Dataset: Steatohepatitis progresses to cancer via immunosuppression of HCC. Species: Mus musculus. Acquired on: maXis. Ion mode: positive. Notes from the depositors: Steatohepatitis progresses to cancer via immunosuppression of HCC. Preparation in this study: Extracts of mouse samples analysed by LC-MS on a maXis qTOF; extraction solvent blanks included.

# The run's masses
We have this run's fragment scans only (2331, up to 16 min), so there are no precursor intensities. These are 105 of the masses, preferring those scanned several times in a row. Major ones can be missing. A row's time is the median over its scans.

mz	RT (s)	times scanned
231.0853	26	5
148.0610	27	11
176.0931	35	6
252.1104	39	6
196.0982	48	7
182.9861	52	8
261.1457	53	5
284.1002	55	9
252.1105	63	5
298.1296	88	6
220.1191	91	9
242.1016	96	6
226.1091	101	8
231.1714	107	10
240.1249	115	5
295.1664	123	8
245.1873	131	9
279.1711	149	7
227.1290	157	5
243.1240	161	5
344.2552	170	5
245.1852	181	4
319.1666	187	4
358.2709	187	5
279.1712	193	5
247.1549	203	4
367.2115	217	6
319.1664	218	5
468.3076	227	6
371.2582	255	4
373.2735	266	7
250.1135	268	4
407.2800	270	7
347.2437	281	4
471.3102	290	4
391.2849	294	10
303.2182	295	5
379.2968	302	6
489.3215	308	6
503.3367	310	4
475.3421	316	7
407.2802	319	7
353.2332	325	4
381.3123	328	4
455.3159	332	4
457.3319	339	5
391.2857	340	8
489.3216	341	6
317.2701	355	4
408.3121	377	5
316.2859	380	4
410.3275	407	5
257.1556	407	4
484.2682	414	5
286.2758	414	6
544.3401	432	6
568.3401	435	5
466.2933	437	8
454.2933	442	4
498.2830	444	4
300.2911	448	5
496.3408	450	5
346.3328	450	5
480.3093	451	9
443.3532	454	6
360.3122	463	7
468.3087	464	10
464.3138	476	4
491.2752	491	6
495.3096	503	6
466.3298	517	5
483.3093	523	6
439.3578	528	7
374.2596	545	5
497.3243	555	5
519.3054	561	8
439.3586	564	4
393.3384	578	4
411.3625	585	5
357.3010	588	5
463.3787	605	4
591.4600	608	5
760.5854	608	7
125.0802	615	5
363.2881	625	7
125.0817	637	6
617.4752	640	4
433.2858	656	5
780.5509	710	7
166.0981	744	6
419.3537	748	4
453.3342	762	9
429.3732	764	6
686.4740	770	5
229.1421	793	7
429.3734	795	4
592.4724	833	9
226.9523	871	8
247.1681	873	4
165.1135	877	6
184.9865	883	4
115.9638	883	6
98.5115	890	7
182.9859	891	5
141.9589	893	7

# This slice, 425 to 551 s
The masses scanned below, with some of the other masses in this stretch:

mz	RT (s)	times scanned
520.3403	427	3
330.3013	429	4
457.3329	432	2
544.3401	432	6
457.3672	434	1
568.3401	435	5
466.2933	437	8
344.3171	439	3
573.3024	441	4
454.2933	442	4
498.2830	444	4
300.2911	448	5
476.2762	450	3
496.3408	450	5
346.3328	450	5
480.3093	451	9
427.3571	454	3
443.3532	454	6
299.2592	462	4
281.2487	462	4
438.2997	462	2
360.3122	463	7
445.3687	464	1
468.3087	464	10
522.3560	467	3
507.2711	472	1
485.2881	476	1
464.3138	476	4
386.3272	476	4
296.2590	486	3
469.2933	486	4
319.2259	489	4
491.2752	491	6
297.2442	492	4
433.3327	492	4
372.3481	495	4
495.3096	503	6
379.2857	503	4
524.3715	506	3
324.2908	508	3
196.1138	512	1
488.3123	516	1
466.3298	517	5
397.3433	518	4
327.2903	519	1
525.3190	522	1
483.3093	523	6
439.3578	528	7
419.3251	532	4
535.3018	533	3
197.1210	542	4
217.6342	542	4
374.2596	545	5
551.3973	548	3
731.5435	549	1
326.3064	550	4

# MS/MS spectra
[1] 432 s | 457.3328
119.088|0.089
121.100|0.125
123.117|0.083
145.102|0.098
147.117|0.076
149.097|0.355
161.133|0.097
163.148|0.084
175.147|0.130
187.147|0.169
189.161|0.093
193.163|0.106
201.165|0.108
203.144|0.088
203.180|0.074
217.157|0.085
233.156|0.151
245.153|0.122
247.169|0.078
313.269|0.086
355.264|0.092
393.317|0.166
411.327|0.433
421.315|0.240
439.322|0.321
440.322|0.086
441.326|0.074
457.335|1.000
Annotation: Ion C29H45O4+, likely [M+H]+ of C29H44O4; structure open.
Peak formulas, by exact mass: 121.100 = C9H13+; 123.117 = C9H15+; 145.102 = C11H13+; 147.117 = C11H15+; 149.097 = C10H13O+; 161.133 = C12H17+; 163.148 = C12H19+; 175.147 = C13H19+; 187.147 = C14H19+; 201.165 = C15H21+; 203.144 = C14H19O+; 203.180 = C15H23+; 217.157 = C15H21O+; 233.156 = C15H21O2+; 245.153 = C16H21O2+; 247.169 = C16H23O2+; 355.264 = C24H35O2+ (loss of C5H10O2); 393.317 = C28H41O+ (loss of CH2O2 + H2O); 411.327 = C28H43O2+ (loss of CH2O2); 421.315 = C29H41O2+ (loss of 2 H2O); 439.322 = C29H43O3+ (loss of H2O); 457.335 = C29H45O4+ precursor

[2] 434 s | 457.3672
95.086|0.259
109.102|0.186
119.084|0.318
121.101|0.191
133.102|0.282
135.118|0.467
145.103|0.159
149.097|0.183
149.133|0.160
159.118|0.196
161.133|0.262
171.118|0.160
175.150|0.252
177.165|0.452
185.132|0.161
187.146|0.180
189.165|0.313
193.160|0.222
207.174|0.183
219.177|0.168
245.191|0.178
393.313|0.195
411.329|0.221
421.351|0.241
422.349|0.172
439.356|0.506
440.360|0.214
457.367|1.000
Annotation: Ion C30H49O3+, likely [M+H]+ of C30H48O3; structure open.
Peak formulas, by exact mass: 95.086 = C7H11+; 109.102 = C8H13+; 119.084 = C9H11+; 121.101 = C9H13+; 133.102 = C10H13+; 135.118 = C10H15+; 149.097 = C10H13O+; 149.133 = C11H17+; 159.118 = C12H15+; 161.133 = C12H17+; 171.118 = C13H15+; 175.150 = C13H19+; 177.165 = C13H21+; 185.132 = C14H17+; 187.146 = C14H19+; 189.165 = C14H21+; 193.160 = C13H21O+; 207.174 = C14H23O+; 219.177 = C15H23O+; 245.191 = C17H25O+; 393.313 = C28H41O+; 411.329 = C28H43O2+ (loss of C2H6O); 421.351 = C30H45O+ (loss of 2 H2O); 439.356 = C30H47O2+ (loss of H2O); 457.367 = C30H49O3+ precursor

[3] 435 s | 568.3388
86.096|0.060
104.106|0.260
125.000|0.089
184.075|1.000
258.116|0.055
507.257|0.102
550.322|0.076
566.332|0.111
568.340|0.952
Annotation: Lipid: LPC 22:6 (C30H50NO7P, [M+H]+). Double-bond position and branching are not determined.
Peak formulas, by exact mass: 86.096 = C5H12N+; 104.106 = C5H14NO+; 125.000 = C2H6O4P+; 568.340 = C30H51NO7P+ precursor

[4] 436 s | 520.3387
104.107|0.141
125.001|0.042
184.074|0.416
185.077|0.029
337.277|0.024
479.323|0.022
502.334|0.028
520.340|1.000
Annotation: Level 3: LPC 18:2 | C26H50NO7P | [M+H]+. The chain is known only by its carbons and double bonds.
Peak formulas, by exact mass: 104.107 = C5H14NO+; 125.001 = C2H6O4P+; 502.334 = C26H49NO6P+ (loss of H2O)

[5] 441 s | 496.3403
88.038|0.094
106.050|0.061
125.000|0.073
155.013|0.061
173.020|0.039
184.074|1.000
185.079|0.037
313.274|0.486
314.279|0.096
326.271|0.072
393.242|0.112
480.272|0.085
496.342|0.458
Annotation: Composition C24H51NO7P+; not identified further. Likely class: Glycerophospholipids.
Peak formulas, by exact mass: 88.038 = C3H6NO2+; 106.050 = C3H8NO3+; 125.000 = C2H6O4P+; 184.074 = C5H15NO4P+; 313.274 = C19H37O3+ (loss of C5H14NO4P); 326.271 = C19H36NO3+; 393.242 = C19H38O6P+ (loss of C5H13NO); 496.342 = C24H51NO7P+ precursor

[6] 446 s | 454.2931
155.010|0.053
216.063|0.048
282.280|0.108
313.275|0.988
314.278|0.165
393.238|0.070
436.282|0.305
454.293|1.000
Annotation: LPE 16:0, C21H44NO7P, [M+H]+; lysophosphatidylethanolamine by its class-specific fragments.
Peak formulas, by exact mass: 155.010 = C3H8O5P+; 216.063 = C5H15NO6P+; 282.280 = C18H36NO+ (loss of C3H9O6P); 313.275 = C19H37O3+ (loss of C2H8NO4P); 393.238 = C19H38O6P+ (loss of C2H7NO); 436.282 = C21H43NO6P+ (loss of H2O); 454.293 = C21H45NO7P+ precursor

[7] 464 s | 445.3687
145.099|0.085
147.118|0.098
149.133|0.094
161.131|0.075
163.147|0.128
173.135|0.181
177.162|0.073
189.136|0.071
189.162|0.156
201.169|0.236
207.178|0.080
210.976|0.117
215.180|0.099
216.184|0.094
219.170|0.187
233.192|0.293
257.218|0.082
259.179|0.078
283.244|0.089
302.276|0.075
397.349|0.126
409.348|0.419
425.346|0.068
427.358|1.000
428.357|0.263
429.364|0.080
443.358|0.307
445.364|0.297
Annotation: Tentative composition C29H49O3+.
Peak formulas, by exact mass: 147.118 = C11H15+; 149.133 = C11H17+; 163.147 = C12H19+; 189.162 = C14H21+; 215.180 = C16H23+; 233.192 = C16H25O+; 283.244 = C21H31+ (loss of C8H18O3); 397.349 = C28H45O+ (loss of CH4O2); 409.348 = C29H45O+ (loss of 2 H2O); 427.358 = C29H47O2+ (loss of H2O)

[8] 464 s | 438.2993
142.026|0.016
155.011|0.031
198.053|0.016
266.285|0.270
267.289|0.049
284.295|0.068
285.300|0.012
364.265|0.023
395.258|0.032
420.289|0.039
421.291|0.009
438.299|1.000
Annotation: Ion C21H45NO6P+, likely [M+H]+ of C21H44NO6P; structure open. Likely class: Glycerophospholipids.
Peak formulas, by exact mass: 142.026 = C2H9NO4P+; 155.011 = C3H8O5P+; 266.285 = C18H36N+ (loss of C3H9O6P); 284.295 = C18H38NO+ (loss of C3H7O5P); 364.265 = C18H39NO4P+ (loss of C3H6O2); 395.258 = C19H40O6P+ (loss of C2H5N); 420.289 = C21H43NO5P+ (loss of H2O); 438.299 = C21H45NO6P+ precursor

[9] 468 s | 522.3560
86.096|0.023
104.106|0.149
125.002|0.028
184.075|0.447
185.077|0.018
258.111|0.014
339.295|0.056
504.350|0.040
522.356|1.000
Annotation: [M+H]+ of LPC 18:1, C26H52NO7P (rule-based lipid annotation).
Peak formulas, by exact mass: 86.096 = C5H12N+; 104.106 = C5H14NO+; 125.002 = C2H6O4P+; 504.350 = C26H51NO6P+ (loss of H2O); 522.356 = C26H53NO7P+ precursor

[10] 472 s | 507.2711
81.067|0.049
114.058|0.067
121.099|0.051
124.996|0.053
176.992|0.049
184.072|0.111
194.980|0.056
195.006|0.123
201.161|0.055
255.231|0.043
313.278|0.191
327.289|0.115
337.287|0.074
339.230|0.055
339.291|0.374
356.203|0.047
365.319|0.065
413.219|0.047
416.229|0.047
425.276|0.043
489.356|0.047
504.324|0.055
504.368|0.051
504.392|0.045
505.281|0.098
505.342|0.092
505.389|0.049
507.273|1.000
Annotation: Probably LPG 16:0, C22H45O9P, as [M+Na]+. This scan alone may not settle the call.
Peak formulas, by exact mass: 176.992 = C3H7NaO5P+; 255.231 = C16H31O2+; 313.278 = C19H37O3+ (loss of C3H8NaO6P); 327.289 = C20H39O3+ (loss of C2H6NaO6P); 337.287 = C18H42O3P+ (loss of C4H3NaO6); 507.273 = C22H45NaO9P+ precursor

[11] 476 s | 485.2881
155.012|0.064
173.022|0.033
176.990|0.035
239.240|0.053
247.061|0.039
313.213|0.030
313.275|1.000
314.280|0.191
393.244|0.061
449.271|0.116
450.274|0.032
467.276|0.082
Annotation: Elutes with scan 10, and the two masses fit one molecule, C22H45O9P, as [M+Na]+ there and [M+H]+ here. C22H45O9P, [M+H]+: LPG 16:0 or an isomer (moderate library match). The spectrum gives chain length, not branching or attachment site. Belongs to lysophosphatidylglycerol.
Peak formulas, by exact mass: 239.240 = C16H31O+; 313.275 = C19H37O3+ (loss of C3H9O6P); 393.244 = C19H38O6P+ (loss of C3H8O3); 449.271 = C22H42O7P+ (loss of 2 H2O)

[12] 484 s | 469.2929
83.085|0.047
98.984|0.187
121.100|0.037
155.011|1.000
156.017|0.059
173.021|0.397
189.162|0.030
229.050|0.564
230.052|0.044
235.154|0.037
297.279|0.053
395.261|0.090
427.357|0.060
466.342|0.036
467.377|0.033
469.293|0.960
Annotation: [M+H]+ of LPG O-16:1, C22H45O8P.
Peak formulas, by exact mass: 83.085 = C6H11+; 98.984 = H4O4P+; 173.021 = C3H10O6P+; 297.279 = C19H37O2+ (loss of C3H9O6P); 469.293 = C22H46O8P+ precursor

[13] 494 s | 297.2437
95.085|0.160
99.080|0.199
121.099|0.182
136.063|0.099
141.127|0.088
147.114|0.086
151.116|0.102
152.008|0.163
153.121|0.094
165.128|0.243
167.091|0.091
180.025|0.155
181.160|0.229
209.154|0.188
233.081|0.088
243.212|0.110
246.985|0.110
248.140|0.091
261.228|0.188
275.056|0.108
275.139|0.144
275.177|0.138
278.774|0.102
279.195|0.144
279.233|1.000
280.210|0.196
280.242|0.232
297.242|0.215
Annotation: Composition C18H33O3+; not identified further.
Peak formulas, by exact mass: 95.085 = C7H11+; 99.080 = C6H11O+ (loss of C12H22O2); 141.127 = C9H17O+ (loss of C9H16O2); 165.128 = C11H17O+ (loss of C7H16O2); 181.160 = C12H21O+ (loss of C6H12O2); 209.154 = C13H21O2+ (loss of C5H12O); 243.212 = C18H27+ (loss of 3 H2O); 279.233 = C18H31O2+ (loss of H2O); 297.242 = C18H33O3+ precursor

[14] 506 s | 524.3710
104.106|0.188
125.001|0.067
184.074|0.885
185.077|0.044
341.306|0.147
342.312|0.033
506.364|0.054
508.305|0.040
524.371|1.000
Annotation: lysophosphatidylcholine; LPC 18:0; C26H54NO7P; [M+H]+. Branching and the place of the chain on the backbone are not determined.
Peak formulas, by exact mass: 104.106 = C5H14NO+; 125.001 = C2H6O4P+; 341.306 = C21H41O3+ (loss of C5H14NO4P); 506.364 = C26H53NO6P+ (loss of H2O); 524.371 = C26H55NO7P+ precursor

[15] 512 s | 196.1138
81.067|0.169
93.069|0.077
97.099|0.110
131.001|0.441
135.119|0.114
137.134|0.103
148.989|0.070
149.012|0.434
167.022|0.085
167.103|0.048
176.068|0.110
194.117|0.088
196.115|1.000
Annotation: No formula scored well. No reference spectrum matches.

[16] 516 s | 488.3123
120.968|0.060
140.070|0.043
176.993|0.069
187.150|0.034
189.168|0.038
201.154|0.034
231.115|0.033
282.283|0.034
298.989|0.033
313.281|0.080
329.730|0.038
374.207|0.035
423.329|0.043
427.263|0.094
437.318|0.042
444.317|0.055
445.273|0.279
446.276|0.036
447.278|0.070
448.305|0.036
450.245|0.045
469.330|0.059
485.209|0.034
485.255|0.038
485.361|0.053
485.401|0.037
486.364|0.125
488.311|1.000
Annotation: Tentatively the lipid LPE O-18:1 (C23H48NO6P, [M+Na]+).

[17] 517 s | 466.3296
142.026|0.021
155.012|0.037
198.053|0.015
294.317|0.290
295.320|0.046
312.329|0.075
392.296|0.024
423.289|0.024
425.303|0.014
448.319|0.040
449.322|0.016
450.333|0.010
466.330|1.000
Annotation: Appears at about the same time as scan 16, and the two masses fit one molecule, C23H48NO6P, as [M+Na]+ there and [M+H]+ here. The ion is then C23H49NO6P+.
Peak formulas, by exact mass: 142.026 = C2H9NO4P+; 198.053 = C5H13NO5P+; 294.317 = C20H40N+ (loss of C3H9O6P); 312.329 = C20H42NO+ (loss of C3H7O5P); 392.296 = C20H43NO4P+ (loss of C3H6O2); 423.289 = C21H44O6P+ (loss of C2H5N); 425.303 = C21H46O6P+ (loss of C2H3N); 448.319 = C23H47NO5P+ (loss of H2O); 466.330 = C23H49NO6P+ precursor
Candidates for C23H48NO6P [M+H]+, with the chance of each: CCCCCCCCC=CCCCCCCCCNCCOP(=O)(O)OCC(O)CO (in silico) (0.09); something else (0.91)

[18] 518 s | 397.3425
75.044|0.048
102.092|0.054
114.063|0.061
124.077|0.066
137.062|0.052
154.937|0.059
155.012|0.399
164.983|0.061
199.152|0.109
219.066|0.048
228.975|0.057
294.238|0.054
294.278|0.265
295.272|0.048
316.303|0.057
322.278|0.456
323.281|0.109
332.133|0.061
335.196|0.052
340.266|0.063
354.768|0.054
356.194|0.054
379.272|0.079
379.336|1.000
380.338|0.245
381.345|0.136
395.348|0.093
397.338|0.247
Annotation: Tentative composition C23H45N2O3+. This scan alone may not settle the call.

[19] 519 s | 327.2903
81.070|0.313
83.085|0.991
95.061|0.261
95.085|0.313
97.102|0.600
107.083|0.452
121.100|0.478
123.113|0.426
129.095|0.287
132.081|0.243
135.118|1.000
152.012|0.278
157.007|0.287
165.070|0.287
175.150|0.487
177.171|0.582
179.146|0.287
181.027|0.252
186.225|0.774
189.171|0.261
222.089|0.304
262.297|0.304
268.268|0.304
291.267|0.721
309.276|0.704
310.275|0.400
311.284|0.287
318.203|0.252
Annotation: Tentative composition C20H39O3+.

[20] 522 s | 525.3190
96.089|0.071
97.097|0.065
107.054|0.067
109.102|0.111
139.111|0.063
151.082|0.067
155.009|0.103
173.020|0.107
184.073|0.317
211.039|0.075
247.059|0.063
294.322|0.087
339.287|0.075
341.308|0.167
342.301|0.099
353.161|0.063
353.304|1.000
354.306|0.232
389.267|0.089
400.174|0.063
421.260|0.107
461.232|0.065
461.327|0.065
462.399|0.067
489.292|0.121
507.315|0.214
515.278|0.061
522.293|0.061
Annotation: By mass alone: 109.102 C8H13+. No formula scored well. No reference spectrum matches.

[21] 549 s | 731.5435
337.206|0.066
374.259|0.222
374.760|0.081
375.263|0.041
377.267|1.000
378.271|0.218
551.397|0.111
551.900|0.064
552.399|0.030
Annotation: Composition C42H76NaO8+; not identified further.

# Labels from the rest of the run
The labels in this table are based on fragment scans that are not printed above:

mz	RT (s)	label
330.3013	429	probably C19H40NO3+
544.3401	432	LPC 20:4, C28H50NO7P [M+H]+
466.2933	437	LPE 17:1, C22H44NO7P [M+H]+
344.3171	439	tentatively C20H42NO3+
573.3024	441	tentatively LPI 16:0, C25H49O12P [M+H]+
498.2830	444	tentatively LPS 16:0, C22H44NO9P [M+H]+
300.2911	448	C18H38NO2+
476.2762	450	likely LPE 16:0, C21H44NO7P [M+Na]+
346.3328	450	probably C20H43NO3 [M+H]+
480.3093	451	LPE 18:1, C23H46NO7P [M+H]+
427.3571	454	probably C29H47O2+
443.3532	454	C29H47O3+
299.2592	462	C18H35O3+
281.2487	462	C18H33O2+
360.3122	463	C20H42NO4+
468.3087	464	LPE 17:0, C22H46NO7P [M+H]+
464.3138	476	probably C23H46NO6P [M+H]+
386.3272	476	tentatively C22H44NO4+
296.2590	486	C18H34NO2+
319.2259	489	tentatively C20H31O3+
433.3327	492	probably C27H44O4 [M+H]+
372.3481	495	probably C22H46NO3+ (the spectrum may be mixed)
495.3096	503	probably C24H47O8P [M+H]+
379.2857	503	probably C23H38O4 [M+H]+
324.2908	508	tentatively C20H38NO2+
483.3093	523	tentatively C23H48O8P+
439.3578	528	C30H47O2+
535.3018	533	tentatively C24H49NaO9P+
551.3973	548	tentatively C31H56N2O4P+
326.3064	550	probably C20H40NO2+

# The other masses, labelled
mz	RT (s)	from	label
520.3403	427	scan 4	LPC 18:2, C26H50NO7P [M+H]+
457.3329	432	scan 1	probably C29H44O4 [M+H]+
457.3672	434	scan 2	probably C30H48O3 [M+H]+
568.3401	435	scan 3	LPC 22:6, C30H50NO7P [M+H]+
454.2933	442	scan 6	LPE 16:0, C21H44NO7P [M+H]+
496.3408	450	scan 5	C24H51NO7P+
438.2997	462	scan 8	probably C21H44NO6P [M+H]+
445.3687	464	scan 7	tentatively C29H49O3+
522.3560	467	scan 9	LPC 18:1, C26H52NO7P [M+H]+
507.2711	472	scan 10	likely LPG 16:0, C22H45O9P [M+Na]+
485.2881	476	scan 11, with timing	probably [M+H]+ of the molecule that gives 507.2711 (likely LPG 16:0)
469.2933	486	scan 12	LPG O-16:1, C22H45O8P [M+H]+
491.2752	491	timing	probably [M+Na]+ of the molecule that gives 469.2933 (LPG O-16:1)
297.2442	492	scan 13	C18H33O3+
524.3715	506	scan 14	LPC 18:0, C26H54NO7P [M+H]+
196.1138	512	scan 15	unknown
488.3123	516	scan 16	tentatively LPE O-18:1, C23H48NO6P [M+Na]+
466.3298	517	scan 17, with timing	probably [M+H]+ of the molecule that gives 488.3123 (tentatively LPE O-18:1)
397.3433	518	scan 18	tentatively C23H45N2O3+
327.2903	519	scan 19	tentatively C20H39O3+
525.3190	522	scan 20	unknown
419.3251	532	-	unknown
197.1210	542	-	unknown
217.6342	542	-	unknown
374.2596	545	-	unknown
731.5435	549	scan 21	C42H76NaO8+

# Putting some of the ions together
- At 472 s, 2 masses probably come from one molecule, likely LPG 16:0 (C22H45O9P): 507.2711 [M+Na]+ and 485.2881 [M+H]+.
- At 486 s, 2 masses probably come from one molecule, LPG O-16:1 (C22H45O8P): 469.2933 [M+H]+ and 491.2752 [M+Na]+.
- At 516 s, 2 masses probably come from one molecule, tentatively LPE O-18:1 (C23H48NO6P): 488.3123 [M+Na]+ and 466.3298 [M+H]+.